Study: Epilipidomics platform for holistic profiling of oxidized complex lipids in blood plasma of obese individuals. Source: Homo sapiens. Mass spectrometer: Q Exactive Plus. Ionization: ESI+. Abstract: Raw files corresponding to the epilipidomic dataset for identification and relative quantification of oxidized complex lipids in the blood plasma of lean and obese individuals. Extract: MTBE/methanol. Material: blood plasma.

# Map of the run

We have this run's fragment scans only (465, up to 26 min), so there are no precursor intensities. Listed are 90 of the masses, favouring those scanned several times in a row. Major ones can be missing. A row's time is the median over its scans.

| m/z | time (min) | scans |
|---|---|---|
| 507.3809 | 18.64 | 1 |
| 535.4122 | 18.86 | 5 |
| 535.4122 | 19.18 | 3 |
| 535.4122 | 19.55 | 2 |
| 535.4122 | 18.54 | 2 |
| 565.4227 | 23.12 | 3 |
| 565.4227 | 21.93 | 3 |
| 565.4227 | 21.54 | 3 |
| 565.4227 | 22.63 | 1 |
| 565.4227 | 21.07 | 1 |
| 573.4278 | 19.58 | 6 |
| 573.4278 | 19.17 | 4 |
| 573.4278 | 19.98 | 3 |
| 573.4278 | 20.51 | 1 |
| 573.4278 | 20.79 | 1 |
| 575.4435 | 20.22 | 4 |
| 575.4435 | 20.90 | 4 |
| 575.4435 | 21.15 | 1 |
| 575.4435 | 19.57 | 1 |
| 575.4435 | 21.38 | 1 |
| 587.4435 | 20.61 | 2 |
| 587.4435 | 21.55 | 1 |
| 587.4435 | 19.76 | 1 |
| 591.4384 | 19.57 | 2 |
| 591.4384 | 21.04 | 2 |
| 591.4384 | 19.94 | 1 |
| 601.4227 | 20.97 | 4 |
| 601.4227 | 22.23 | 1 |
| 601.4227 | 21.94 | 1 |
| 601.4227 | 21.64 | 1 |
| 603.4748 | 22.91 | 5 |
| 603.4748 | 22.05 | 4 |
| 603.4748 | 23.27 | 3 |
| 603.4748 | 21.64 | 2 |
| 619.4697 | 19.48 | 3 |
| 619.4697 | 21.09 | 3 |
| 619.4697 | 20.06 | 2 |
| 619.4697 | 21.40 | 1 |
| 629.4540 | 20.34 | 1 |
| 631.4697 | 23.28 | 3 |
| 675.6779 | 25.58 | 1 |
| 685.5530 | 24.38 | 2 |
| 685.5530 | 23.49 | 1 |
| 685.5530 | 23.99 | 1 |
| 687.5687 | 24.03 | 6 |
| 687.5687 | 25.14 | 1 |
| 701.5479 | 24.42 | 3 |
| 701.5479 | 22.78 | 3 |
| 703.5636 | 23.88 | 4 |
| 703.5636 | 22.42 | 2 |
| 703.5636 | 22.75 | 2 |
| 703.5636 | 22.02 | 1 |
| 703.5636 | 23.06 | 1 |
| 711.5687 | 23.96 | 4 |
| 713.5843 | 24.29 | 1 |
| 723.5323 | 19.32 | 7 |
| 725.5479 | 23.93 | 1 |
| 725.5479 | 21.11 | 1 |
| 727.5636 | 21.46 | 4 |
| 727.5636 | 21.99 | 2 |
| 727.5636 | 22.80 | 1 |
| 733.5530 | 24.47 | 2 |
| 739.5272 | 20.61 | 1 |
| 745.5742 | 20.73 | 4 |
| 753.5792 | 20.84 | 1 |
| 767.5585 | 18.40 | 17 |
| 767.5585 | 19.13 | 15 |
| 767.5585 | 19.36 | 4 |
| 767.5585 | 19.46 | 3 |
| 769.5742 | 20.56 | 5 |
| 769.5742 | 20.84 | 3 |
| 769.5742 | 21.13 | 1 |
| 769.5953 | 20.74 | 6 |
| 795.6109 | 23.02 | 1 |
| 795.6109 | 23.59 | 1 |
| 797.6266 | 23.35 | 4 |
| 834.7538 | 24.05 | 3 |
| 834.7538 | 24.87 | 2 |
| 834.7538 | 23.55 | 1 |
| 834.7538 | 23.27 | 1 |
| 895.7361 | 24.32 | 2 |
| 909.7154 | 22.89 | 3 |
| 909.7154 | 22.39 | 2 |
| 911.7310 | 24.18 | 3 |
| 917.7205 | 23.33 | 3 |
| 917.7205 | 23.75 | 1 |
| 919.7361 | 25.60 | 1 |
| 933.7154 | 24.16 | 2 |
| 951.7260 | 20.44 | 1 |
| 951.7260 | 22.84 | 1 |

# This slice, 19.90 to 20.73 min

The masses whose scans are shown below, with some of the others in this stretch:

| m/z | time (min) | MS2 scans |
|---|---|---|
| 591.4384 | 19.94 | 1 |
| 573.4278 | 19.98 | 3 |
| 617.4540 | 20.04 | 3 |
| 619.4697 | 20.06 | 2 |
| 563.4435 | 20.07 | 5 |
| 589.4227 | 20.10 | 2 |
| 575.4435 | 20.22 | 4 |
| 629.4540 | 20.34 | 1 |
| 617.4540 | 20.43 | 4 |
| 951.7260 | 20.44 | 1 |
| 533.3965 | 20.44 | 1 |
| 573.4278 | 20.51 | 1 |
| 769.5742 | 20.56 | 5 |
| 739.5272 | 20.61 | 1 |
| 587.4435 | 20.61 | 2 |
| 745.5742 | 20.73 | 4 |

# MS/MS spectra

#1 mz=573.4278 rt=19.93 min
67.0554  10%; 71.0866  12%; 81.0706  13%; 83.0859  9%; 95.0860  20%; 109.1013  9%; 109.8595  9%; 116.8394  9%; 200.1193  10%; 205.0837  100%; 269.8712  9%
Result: Tentative composition C37H58NaO3+. Estimated probability 0.67.

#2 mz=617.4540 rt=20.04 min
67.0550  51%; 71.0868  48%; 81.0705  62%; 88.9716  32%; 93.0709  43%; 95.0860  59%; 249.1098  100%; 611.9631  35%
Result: Tentative composition C34H66O7P+. A better scan would help confirm this. Estimated probability 0.72.

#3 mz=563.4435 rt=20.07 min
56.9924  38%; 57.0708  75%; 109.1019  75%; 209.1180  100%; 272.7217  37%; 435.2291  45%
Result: C36H60NaO3+; most likely C36H60O3 as [M+Na]+. No structure assigned. A better scan would help confirm this. Estimated probability 0.74.
Chance of each structure for C36H60O3 [M+Na]+: CC(=O)CCCCCCC(=O)OC1CCC2(C)C(=CCC3C2CCC2(C)C(C(C)CCCC(C)C)CCC32)C1 (12%); CC(C)CCCC(C)C1CCC2C3CC=C4CC(OC(=O)CCCCCCCC=O)CCC4(C)C3CCC12C (11%); none of these (77%)

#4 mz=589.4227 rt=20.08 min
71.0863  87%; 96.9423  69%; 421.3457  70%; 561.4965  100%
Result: Tentative composition C32H62O7P+. A better scan would help confirm this.

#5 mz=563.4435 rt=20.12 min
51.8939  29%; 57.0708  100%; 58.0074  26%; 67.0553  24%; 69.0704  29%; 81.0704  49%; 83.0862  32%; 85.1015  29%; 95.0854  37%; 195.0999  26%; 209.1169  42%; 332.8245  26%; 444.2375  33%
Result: C36H60NaO3+; most likely C36H60O3 as [M+Na]+. No structure assigned. Estimated probability 0.73. Class: Steroids and steroid derivatives. A better scan would help confirm this.
Chance of each structure for C36H60O3 [M+Na]+: CC(=O)CCCCCCC(=O)OC1CCC2(C)C(=CCC3C2CCC2(C)C(C(C)CCCC(C)C)CCC32)C1 (12%); CC(C)CCCC(C)C1CCC2C3CC=C4CC(OC(=O)CCCCCCCC=O)CCC4(C)C3CCC12C (11%); none of these (77%)

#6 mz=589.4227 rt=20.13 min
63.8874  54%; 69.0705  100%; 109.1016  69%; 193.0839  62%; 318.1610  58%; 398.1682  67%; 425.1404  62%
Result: Tentatively the lipid PA 29:0 (C32H63O8P, [M+H-H2O]+).

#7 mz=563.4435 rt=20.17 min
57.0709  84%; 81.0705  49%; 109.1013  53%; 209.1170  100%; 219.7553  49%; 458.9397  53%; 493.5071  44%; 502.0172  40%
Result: Tentative composition C36H60NaO3+. A better scan would help confirm this.

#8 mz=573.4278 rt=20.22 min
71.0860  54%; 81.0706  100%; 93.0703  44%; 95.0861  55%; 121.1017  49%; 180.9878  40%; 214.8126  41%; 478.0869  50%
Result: C37H58NaO3+; most likely C37H58O3 as [M+Na]+. No structure assigned. A better scan would help confirm this. Estimated probability 0.76.

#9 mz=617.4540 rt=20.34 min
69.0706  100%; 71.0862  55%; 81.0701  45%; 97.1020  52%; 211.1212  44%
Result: Tentatively the lipid PA 31:0 (C34H67O8P, [M+H-H2O]+). A better scan would help confirm this. Estimated probability 0.67.

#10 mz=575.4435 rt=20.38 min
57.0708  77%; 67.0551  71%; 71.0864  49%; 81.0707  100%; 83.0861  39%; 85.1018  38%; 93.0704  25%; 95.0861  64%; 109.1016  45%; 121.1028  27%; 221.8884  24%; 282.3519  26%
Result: Small ions: 109.1016 C8H13+, 95.0861 C7H11+, 93.0704 C7H9+, 85.1018 C6H13+, 83.0861 C6H11+.

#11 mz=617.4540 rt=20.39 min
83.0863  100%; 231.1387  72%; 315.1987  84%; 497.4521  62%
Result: Tentatively the lipid PA 31:0 (C34H67O8P, [M+H-H2O]+). A better scan would help confirm this. Estimated probability 0.67.

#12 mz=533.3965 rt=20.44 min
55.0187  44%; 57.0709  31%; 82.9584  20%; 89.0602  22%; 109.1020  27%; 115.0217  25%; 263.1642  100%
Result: Small ions: 109.1020 C8H13+, 89.0602 C4H9O2+. Often a marker: 89.0602 (polyethylene glycol unit); isomers are possible.

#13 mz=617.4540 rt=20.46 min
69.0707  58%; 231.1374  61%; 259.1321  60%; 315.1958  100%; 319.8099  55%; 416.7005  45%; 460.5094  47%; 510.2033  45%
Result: Tentative composition C34H66O7P+. A better scan would help confirm this.

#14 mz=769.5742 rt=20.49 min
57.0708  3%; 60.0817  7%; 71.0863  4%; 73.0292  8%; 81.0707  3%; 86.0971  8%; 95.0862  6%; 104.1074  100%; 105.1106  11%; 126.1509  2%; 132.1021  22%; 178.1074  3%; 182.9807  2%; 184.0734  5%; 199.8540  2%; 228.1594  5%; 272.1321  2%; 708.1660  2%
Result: Small ions: 132.1021 C6H14NO2+, 104.1074 C5H14NO+, 95.0862 C7H11+, 86.0971 C5H12N+, 73.0292 C3H5O2+. Often a marker: 104.1074 (choline); isomers are possible.

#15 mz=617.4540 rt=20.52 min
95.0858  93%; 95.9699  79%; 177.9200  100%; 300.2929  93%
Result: Tentative composition C34H66O7P+. A better scan would help confirm this.

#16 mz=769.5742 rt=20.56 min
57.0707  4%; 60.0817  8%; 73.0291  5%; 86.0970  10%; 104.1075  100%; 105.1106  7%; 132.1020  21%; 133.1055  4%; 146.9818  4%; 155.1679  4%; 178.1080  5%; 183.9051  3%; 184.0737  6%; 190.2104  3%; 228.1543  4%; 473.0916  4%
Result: Small ions: 132.1020 C6H14NO2+, 104.1075 C5H14NO+, 86.0970 C5H12N+. Often a marker: 104.1075 (choline); isomers are possible.

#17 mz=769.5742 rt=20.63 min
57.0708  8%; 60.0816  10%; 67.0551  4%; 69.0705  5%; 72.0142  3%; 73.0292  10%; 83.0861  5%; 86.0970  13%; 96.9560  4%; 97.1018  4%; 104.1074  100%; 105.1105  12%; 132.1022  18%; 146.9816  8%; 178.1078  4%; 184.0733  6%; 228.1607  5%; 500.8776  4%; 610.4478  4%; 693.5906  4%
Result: Small ions: 132.1022 C6H14NO2+, 104.1074 C5H14NO+, 86.0970 C5H12N+, 69.0705 C5H9+. Often a marker: 104.1074 (choline); isomers are possible.

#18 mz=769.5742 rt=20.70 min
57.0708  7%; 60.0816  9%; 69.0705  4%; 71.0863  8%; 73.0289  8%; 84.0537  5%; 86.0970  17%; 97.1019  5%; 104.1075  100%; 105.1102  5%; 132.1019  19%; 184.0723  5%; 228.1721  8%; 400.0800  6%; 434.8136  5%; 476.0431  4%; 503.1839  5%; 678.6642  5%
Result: Small ions: 104.1075 C5H14NO+, 86.0970 C5H12N+, 73.0289 C3H5O2+, 71.0863 C5H11+. Often a marker: 104.1075 (choline); isomers are possible.

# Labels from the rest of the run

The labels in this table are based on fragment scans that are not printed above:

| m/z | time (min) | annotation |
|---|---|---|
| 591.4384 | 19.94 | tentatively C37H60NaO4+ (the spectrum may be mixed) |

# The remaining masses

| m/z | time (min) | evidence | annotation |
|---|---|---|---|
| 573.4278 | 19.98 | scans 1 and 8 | probably C37H58O3 [M+Na]+ |
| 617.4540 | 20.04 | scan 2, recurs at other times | tentatively C34H66O7P+ (perhaps background, or a peak's tail) |
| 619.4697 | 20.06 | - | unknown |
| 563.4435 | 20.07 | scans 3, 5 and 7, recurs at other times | probably C36H60O3 [M+Na]+ (perhaps background, or a peak's tail) |
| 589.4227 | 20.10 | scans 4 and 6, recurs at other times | tentatively PA 29:0, C32H63O8P [M+H-H2O]+ (perhaps background, or a peak's tail) |
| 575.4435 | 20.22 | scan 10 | unknown |
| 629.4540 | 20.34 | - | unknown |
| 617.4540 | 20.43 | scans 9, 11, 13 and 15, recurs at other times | tentatively PA 31:0, C34H67O8P [M+H-H2O]+ (perhaps background, or a peak's tail) |
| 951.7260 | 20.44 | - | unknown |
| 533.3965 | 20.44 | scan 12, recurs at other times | unknown (perhaps background, or a peak's tail) |
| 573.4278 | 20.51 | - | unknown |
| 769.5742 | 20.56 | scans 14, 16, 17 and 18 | unknown |
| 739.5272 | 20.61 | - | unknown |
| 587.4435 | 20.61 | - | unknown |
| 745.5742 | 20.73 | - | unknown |